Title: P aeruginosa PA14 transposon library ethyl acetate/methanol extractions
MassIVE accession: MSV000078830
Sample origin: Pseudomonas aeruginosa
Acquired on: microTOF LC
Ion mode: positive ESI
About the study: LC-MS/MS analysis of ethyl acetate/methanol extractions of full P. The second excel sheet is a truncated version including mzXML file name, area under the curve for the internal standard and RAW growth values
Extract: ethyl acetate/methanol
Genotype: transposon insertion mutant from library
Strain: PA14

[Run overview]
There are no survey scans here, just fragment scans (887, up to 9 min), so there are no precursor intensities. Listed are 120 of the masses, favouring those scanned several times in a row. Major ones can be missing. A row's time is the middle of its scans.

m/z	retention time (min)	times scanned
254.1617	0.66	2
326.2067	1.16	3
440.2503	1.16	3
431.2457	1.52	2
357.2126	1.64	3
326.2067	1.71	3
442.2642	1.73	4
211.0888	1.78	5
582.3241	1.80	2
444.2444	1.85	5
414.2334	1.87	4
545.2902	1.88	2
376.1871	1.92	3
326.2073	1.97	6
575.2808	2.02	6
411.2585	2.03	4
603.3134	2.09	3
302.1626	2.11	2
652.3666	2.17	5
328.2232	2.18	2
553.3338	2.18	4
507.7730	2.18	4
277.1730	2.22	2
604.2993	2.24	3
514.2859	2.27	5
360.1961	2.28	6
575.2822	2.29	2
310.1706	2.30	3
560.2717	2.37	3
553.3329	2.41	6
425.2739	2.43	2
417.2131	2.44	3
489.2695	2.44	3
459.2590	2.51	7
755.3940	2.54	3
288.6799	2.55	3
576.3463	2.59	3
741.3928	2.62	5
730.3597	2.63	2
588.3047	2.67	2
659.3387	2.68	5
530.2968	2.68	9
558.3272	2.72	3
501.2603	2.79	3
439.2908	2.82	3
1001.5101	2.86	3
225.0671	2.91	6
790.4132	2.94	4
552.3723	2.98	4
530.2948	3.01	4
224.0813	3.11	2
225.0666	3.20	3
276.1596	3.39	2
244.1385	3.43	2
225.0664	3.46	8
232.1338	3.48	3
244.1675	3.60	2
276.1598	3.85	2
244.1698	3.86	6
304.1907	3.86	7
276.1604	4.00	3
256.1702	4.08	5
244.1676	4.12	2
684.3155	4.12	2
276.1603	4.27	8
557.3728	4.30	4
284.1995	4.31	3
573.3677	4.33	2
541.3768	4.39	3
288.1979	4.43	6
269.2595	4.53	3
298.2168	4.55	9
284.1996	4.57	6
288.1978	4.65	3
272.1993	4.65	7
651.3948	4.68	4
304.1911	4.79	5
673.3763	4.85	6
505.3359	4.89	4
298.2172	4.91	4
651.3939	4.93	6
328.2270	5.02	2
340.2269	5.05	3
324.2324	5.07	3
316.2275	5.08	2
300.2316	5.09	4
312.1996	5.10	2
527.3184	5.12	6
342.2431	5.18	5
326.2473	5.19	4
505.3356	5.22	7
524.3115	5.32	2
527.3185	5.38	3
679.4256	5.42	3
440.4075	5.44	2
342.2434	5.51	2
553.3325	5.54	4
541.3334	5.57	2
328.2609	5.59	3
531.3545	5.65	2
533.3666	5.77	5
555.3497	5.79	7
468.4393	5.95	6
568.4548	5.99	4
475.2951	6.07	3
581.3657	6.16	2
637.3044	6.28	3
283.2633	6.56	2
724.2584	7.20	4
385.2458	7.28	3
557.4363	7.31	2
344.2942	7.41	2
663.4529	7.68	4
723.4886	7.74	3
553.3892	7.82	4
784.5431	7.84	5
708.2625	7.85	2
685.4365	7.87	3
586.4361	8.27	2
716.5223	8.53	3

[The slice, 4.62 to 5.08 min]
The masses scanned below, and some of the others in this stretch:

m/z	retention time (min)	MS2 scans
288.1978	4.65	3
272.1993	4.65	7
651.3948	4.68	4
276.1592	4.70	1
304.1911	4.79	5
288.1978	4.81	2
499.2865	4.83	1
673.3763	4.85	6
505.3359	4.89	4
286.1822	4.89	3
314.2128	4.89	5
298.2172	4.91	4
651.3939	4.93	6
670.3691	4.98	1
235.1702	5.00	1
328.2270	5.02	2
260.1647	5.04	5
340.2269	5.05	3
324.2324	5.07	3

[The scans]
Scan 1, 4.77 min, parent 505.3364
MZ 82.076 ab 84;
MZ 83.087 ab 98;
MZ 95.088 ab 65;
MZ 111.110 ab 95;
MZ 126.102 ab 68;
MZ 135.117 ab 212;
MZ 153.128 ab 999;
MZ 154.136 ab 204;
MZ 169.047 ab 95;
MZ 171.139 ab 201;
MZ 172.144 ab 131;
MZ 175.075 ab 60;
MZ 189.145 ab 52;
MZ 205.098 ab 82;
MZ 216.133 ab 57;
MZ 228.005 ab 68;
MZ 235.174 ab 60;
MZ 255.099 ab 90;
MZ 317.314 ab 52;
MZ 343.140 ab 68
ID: [M+H]+ of C26H48O9; probably Rha-C10-C10, CCCCCCCC(CC(=O)O)OC(=O)CC(CCCCCCC)OC1OC(C)C(O)C(O)C1O or a near isomer. (p = 0.74). Likely class: Fatty Acyls.
Peak formulas, by exact mass:
  255.099 C16H15O3+
  175.075 C11H11O2+
  171.139 C10H19O2+
  153.128 C10H17O+
  135.117 C10H15+
  83.087 C6H11+

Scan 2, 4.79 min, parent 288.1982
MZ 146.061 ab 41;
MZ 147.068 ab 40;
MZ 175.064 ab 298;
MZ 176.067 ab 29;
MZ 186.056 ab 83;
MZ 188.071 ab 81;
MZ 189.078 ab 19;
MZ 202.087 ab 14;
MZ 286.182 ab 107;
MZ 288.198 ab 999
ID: Reads as calcium adduct ion (CaC17H30N+). (p = 0.56)

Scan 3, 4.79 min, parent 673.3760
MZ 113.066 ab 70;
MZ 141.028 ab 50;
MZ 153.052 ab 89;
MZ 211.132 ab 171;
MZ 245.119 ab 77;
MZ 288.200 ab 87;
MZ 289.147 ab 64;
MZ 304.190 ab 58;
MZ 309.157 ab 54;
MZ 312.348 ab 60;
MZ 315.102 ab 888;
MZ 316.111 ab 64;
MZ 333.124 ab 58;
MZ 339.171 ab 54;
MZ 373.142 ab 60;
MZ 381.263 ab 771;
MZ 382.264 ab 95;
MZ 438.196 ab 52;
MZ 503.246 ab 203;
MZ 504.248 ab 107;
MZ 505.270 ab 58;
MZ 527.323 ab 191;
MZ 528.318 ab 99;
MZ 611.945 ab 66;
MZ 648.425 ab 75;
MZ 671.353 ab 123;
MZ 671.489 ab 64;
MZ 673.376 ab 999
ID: [M+Na]+ of C32H58O13; a weak lead is Rha-Rha-C10-C10, CCCCCCCC(CC(=O)O)OC(=O)CC(CCCCCCC)OC1OC(C)C(O)C(O)C1OC1OC(C)C(O)C(O)C1O or something close to it. (p = 0.62). Likely class: Fatty Acyls.
Peak formulas, by exact mass:
  673.376 C32H58NaO13+ precursor
  309.157 C13H25O8+
  289.147 C17H21O4+
  245.119 C15H17O3+
  153.052 C6H10NaO3+

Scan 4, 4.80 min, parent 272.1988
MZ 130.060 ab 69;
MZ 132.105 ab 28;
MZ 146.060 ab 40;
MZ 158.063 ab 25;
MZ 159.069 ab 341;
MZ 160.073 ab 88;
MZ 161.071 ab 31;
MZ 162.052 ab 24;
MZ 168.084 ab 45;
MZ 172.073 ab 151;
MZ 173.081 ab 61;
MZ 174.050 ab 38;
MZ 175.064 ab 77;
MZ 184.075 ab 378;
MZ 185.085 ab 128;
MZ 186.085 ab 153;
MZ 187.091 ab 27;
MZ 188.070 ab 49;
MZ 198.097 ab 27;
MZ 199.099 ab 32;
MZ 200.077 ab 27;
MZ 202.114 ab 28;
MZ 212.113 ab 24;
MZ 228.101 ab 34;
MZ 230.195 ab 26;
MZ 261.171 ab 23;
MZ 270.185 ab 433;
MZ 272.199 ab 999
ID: Reads as magnesium adduct ion (MgC13H27N3Na+). This scan alone may not settle the call. (p = 0.63)

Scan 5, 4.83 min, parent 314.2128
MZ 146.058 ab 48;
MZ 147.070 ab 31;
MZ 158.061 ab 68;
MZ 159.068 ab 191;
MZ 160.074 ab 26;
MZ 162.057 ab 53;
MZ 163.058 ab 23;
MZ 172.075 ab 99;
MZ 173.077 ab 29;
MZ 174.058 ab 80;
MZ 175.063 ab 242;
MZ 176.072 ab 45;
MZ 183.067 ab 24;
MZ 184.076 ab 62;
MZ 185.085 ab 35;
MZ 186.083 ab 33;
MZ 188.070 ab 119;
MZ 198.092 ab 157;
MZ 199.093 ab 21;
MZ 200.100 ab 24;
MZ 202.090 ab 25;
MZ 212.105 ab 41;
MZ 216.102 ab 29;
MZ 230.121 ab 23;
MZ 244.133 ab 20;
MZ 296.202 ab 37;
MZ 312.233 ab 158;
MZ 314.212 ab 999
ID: Tentative composition C20H28NO2+. (p = 0.74).
Structure candidates for C20H27NO2 [M+H]+, most likely first:
  7% 1-hydroxy-2-[(Z)-undec-4-enyl]quinolin-4-one, CCCCCCC=CCCCc1cc(=O)c2ccccc2n1O
  5% 1-methoxy-3-methyl-2-[(E)-non-2-enyl]quinolin-4-one, CCCCCCC=CCc1c(C)c(=O)c2ccccc2n1OC
  88% not listed
Peak formulas, by exact mass:
  314.212 C20H28NO2+ precursor
  296.202 C20H26NO+
  244.133 C15H18NO2+
  216.102 C13H14NO2+
  212.105 C14H14NO+
  198.092 C13H12NO+
  188.070 C11H10NO2+
  184.076 C12H10NO+
  176.072 C10H10NO2+
  172.075 C11H10NO+
  162.057 C9H8NO2+
  158.061 C10H8NO+

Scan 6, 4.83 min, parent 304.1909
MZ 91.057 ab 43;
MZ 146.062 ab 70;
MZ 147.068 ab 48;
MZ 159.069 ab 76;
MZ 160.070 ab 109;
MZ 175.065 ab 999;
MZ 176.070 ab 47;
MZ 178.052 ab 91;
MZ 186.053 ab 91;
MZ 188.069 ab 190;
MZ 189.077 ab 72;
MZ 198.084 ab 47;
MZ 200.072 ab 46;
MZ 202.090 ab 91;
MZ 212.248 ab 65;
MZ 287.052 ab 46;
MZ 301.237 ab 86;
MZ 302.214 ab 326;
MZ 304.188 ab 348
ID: Tentative composition C18H26NO3+. This scan alone may not settle the call. (p = 0.80).
Peak formulas, by exact mass:
  304.188 C18H26NO3+ precursor
  188.069 C11H10NO2+
  178.052 C9H8NO3+

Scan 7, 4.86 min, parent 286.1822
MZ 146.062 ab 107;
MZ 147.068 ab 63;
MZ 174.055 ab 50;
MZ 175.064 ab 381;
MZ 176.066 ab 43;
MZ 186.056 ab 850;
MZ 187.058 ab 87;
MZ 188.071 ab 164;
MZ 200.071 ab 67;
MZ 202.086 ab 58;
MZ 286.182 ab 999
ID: Reads as calcium adduct ion (CaC15H29NNa+). (p = 0.79)

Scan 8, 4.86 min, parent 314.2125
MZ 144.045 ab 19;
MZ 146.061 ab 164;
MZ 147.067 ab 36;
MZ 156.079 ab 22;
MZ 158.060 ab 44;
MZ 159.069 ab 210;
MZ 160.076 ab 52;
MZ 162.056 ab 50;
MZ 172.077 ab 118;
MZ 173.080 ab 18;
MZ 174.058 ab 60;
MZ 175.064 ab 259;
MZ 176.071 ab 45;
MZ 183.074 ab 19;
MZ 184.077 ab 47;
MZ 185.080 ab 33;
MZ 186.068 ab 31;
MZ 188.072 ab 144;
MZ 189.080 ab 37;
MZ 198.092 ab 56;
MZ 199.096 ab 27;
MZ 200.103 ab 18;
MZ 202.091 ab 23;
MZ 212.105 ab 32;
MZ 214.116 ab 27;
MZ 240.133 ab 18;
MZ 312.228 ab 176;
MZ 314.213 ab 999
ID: Likely formula C20H27NO2 ([M+H]+, ion C20H28NO2+). (p = 0.88). Likely class: Quinolines and derivatives.
Structure candidates for C20H27NO2 [M+H]+, most likely first:
  27% 1-hydroxy-2-[(Z)-undec-4-enyl]quinolin-4-one, CCCCCCC=CCCCc1cc(=O)c2ccccc2n1O
  4% 1-methoxy-3-methyl-2-[(E)-non-2-enyl]quinolin-4-one, CCCCCCC=CCc1c(C)c(=O)c2ccccc2n1OC
  69% not listed
Peak formulas, by exact mass:
  314.213 C20H28NO2+ precursor
  212.105 C14H14NO+
  198.092 C13H12NO+
  188.072 C11H10NO2+
  184.077 C12H10NO+
  176.071 C10H10NO2+
  172.077 C11H10NO+
  162.056 C9H8NO2+
  160.076 C10H10NO+
  158.060 C10H8NO+
  156.079 C11H10N+
  146.061 C9H8NO+
  144.045 C9H6NO+

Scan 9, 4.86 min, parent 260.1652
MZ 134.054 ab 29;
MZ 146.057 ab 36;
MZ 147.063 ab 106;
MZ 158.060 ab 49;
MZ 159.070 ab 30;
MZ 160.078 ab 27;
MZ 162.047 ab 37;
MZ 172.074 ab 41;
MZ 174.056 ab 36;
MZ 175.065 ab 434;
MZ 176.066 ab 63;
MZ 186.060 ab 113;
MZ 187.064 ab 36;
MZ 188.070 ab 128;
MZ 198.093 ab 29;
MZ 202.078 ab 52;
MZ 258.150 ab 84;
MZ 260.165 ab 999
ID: [M+H]+ of C16H21NO2; best candidate, uncertain: 2-heptyl-3-hydroxy-4(1H)-Quinolone, CCCCCCCc1nc2ccccc2c(O)c1O.

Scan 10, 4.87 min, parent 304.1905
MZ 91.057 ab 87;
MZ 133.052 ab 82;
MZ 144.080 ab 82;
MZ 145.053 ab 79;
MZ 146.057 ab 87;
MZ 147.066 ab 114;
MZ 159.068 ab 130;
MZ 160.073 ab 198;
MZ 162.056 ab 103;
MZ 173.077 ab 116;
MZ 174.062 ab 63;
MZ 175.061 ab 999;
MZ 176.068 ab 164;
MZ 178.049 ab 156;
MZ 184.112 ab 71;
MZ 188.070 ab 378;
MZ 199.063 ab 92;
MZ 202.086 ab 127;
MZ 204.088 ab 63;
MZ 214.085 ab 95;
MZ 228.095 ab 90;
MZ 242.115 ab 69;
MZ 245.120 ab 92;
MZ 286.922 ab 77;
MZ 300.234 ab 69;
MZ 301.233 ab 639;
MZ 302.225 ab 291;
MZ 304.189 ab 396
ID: Tentative composition C18H26NO3+. (p = 0.90).
Peak formulas, by exact mass:
  304.189 C18H26NO3+ precursor
  245.120 C15H17O3+
  242.115 C15H16NO2+
  202.086 C12H12NO2+
  188.070 C11H10NO2+
  184.112 C13H14N+
  178.049 C9H8NO3+
  162.056 C9H8NO2+
  144.080 C10H10N+

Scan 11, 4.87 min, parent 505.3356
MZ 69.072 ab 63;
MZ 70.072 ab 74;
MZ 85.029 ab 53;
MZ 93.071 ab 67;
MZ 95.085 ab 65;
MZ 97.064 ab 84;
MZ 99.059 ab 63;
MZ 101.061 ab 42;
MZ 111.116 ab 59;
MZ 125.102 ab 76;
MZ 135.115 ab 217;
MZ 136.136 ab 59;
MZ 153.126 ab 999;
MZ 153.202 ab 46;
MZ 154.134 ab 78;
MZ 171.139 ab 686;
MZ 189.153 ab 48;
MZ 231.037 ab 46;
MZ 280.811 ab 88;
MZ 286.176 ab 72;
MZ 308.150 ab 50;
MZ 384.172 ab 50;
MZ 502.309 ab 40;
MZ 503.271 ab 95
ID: [M+H]+ of C26H48O9; probably Rha-C10-C10, CCCCCCCC(CC(=O)O)OC(=O)CC(CCCCCCC)OC1OC(C)C(O)C(O)C1O or a near isomer. (p = 0.75). Likely class: Fatty Acyls.
Peak formulas, by exact mass:
  171.139 C10H19O2+
  153.126 C10H17O+
  111.116 C8H15+
  101.061 C5H9O2+
  97.064 C6H9O+
  95.085 C7H11+
  93.071 C7H9+
  85.029 C4H5O2+

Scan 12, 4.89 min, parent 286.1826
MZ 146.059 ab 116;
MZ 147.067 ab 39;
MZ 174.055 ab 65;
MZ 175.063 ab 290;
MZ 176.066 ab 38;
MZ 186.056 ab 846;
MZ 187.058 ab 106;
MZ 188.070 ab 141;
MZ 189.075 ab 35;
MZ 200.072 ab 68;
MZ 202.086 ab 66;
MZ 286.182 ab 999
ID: Reads as calcium adduct ion (CaC15H29NNa+). (p = 0.79)

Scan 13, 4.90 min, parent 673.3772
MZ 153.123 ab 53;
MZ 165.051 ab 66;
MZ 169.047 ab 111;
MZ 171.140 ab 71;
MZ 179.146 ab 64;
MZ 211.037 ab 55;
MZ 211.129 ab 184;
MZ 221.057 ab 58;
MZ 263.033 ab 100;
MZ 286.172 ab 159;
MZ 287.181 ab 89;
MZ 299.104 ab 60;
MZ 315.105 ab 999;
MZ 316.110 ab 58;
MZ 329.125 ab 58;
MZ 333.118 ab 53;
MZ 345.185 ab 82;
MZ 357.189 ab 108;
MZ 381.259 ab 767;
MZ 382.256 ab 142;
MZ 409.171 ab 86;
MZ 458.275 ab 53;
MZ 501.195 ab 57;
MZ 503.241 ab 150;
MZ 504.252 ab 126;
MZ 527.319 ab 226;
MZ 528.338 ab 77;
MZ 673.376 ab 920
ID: Tentative composition C32H58NaO13+. (p = 0.64).
Structure candidates for C32H58O13 [M+Na]+, most likely first:
  38% Rha-Rha-C10-C10, CCCCCCCC(CC(=O)O)OC(=O)CC(CCCCCCC)OC1OC(C)C(O)C(O)C1OC1OC(C)C(O)C(O)C1O
  7% CCCCCCCC(CC(=O)O)OC(=O)CC(CCCCCCC)OC1OC(C)C(O)C(OC2OC(C)C(O)C(O)C2O)C1O
  5% CCCCCC(C)C(CC(=O)O)OC(=O)CC(OC1OC(C)C(O)C(O)C1OC1OC(C)C(O)C(O)C1O)C(C)CCCCC
  50% not listed
Peak formulas, by exact mass:
  673.376 C32H58NaO13+ precursor
  527.319 C26H48NaO9+
  503.241 C22H40NaO11+
  501.195 C21H34NaO12+
  381.259 C20H38NaO5+
  329.125 C15H21O8+
  211.129 C10H20NaO3+
  171.140 C10H19O2+
  169.047 C6H10NaO4+
  165.051 C7H10NaO3+

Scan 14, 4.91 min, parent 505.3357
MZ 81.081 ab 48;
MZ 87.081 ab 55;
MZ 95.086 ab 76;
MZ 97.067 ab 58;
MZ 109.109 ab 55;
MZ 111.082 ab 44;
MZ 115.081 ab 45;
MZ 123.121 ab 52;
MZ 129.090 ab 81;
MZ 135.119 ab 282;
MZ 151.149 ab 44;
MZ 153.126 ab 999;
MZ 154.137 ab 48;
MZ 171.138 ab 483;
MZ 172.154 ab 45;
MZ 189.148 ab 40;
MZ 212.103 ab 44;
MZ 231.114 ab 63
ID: [M+H]+ of C26H48O9; probably Rha-C10-C10, CCCCCCCC(CC(=O)O)OC(=O)CC(CCCCCCC)OC1OC(C)C(O)C(O)C1O or a near isomer. (p = 0.75). Likely class: Fatty Acyls.
Peak formulas, by exact mass:
  231.114 C18H15+
  189.148 C10H21O3+
  171.138 C10H19O2+
  153.126 C10H17O+
  151.149 C11H19+
  135.119 C10H15+
  129.090 C7H13O2+
  111.082 C7H11O+
  95.086 C7H11+
  87.081 C5H11O+

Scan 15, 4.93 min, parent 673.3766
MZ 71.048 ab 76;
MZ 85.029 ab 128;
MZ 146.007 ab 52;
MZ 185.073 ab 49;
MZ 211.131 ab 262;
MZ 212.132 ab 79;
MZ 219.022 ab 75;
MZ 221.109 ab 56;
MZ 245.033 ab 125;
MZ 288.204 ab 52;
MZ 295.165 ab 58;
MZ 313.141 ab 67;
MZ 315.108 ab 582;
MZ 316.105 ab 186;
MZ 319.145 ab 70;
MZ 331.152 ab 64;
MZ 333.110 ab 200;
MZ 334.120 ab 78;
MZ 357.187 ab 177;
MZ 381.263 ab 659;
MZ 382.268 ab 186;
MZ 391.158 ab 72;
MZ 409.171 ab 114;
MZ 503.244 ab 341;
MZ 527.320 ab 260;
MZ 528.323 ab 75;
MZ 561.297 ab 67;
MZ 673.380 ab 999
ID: [M+Na]+ of C32H58O13; a weak lead is Rha-Rha-C10-C10, CCCCCCCC(CC(=O)O)OC(=O)CC(CCCCCCC)OC1OC(C)C(O)C(O)C1OC1OC(C)C(O)C(O)C1O or something close to it. (p = 0.62). Likely class: Fatty Acyls.
Peak formulas, by exact mass:
  673.380 C32H58NaO13+ precursor
  527.320 C26H48NaO9+
  85.029 C4H5O2+
  71.048 C4H7O+

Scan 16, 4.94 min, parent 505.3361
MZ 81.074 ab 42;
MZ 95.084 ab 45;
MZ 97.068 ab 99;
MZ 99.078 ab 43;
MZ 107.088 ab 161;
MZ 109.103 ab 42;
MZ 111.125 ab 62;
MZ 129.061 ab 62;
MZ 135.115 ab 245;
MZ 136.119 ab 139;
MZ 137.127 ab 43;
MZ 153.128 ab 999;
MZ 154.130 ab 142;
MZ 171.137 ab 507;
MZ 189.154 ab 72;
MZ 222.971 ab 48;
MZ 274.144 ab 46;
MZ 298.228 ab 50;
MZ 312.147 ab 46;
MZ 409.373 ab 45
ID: [M+H]+ of C26H48O9; a weak lead is Rha-C10-C10, CCCCCCCC(CC(=O)O)OC(=O)CC(CCCCCCC)OC1OC(C)C(O)C(O)C1O or something close to it. This scan alone may not settle the call. (p = 0.66).
Structure candidates for C26H48O9 [M+H]+, most likely first:
  42% Rha-C10-C10, CCCCCCCC(CC(=O)O)OC(=O)CC(CCCCCCC)OC1OC(C)C(O)C(O)C1O
  58% not listed
Peak formulas, by exact mass:
  171.137 C10H19O2+
  153.128 C10H17O+
  135.115 C10H15+
  109.103 C8H13+
  95.084 C7H11+

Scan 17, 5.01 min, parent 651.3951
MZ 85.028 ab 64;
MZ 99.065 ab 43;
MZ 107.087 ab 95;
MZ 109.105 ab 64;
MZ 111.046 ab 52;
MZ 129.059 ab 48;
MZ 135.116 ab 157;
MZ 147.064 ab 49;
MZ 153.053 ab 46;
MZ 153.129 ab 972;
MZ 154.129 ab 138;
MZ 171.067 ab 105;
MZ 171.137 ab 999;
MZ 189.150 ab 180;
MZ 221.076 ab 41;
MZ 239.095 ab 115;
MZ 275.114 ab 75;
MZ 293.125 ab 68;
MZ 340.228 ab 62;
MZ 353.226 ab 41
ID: [M+H]+ of C32H58O13; a weak lead is Rha-Rha-C10-C10, CCCCCCCC(CC(=O)O)OC(=O)CC(CCCCCCC)OC1OC(C)C(O)C(O)C1OC1OC(C)C(O)C(O)C1O or something close to it. (p = 0.60). Likely class: Fatty Acyls.
Peak formulas, by exact mass:
  353.226 C27H29+
  293.125 C12H21O8+
  275.114 C12H19O7+
  189.150 C10H21O3+
  171.137 C10H19O2+
  171.067 C8H11O4+
  153.129 C10H17O+
  153.053 C8H9O3+
  147.064 C6H11O4+
  135.116 C10H15+
  107.087 C8H11+
  85.028 C4H5O2+

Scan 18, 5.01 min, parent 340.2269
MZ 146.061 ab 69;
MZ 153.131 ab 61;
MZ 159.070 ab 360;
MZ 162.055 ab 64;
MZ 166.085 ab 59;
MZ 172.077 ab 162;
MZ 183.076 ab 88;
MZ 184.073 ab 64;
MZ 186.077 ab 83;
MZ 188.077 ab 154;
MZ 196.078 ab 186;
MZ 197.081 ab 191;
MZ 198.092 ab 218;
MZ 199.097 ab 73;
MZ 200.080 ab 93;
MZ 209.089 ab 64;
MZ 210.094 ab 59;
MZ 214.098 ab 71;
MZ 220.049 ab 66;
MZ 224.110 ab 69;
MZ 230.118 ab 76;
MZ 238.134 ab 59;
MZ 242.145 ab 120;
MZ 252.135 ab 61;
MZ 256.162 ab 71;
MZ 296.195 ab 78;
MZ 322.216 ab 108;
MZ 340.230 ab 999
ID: Tentative composition C22H30NO2+. This scan alone may not settle the call. (p = 0.82).
Peak formulas, by exact mass:
  340.230 C22H30NO2+ precursor
  322.216 C22H28NO+
  252.135 C17H18NO+
  230.118 C14H16NO2+
  224.110 C15H14NO+
  198.092 C13H12NO+
  196.078 C13H10NO+
  172.077 C11H10NO+
  166.085 C9H12NO2+
  162.055 C9H8NO2+
  146.061 C9H8NO+

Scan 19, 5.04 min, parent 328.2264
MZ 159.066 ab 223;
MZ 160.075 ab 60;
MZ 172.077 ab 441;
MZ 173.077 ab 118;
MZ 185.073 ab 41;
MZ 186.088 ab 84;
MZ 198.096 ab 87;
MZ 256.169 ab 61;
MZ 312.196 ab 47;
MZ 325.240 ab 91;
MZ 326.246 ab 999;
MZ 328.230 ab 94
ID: Likely formula C21H29NO2 ([M+H]+, ion C21H30NO2+). Much of the strong signal is not assigned to this ion.

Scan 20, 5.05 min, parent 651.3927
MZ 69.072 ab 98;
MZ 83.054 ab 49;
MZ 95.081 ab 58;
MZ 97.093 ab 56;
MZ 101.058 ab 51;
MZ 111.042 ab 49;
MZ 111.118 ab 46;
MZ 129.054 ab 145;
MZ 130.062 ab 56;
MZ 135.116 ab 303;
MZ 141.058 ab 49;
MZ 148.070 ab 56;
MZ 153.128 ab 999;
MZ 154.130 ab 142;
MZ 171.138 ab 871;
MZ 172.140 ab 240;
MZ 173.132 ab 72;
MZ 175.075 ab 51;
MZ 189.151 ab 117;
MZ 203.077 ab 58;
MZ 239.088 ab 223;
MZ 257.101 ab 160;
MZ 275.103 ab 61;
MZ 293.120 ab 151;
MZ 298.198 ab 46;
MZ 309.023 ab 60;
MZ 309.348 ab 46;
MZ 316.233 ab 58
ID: [M+H]+ of C32H58O13; a weak lead is Rha-Rha-C10-C10, CCCCCCCC(CC(=O)O)OC(=O)CC(CCCCCCC)OC1OC(C)C(O)C(O)C1OC1OC(C)C(O)C(O)C1O or something close to it. (p = 0.58). Likely class: Fatty Acyls.
Peak formulas, by exact mass:
  309.348 C22H45+
  257.101 C12H17O6+
  239.088 C19H11+
  175.075 C11H11O2+
  173.132 C13H17+
  171.138 C10H19O2+
  153.128 C10H17O+
  135.116 C10H15+
  129.054 C6H9O3+
  111.118 C8H15+
  101.058 C5H9O2+

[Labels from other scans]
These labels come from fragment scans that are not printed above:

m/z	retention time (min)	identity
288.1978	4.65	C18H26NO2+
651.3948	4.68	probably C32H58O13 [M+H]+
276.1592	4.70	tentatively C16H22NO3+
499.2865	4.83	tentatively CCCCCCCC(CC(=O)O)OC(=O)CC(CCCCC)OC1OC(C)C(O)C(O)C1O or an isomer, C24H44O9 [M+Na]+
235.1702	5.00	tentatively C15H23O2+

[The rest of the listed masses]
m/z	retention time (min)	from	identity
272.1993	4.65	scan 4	probably a magnesium adduct ion
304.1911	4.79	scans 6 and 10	tentatively C18H26NO3+
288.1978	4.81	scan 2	probably a calcium adduct ion
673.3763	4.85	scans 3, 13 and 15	tentatively Rha-Rha-C10-C10 or an isomer, C32H58O13 [M+Na]+
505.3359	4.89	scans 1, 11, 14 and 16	likely Rha-C10-C10 or an isomer, C26H48O9 [M+H]+
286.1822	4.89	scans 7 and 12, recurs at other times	probably a calcium adduct ion (perhaps background, or a peak's tail)
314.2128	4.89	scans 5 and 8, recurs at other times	probably C20H27NO2 [M+H]+ (perhaps background, or a peak's tail)
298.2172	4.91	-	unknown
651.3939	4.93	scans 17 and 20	tentatively Rha-Rha-C10-C10 or an isomer, C32H58O13 [M+H]+
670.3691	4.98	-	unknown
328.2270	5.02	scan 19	probably C21H29NO2 [M+H]+ (the spectrum may be mixed)
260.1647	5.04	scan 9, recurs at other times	tentatively 2-heptyl-3-hydroxy-4(1H)-Quinolone, C16H21NO2 [M+H]+ (perhaps background, or a peak's tail)
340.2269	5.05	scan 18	tentatively C22H30NO2+
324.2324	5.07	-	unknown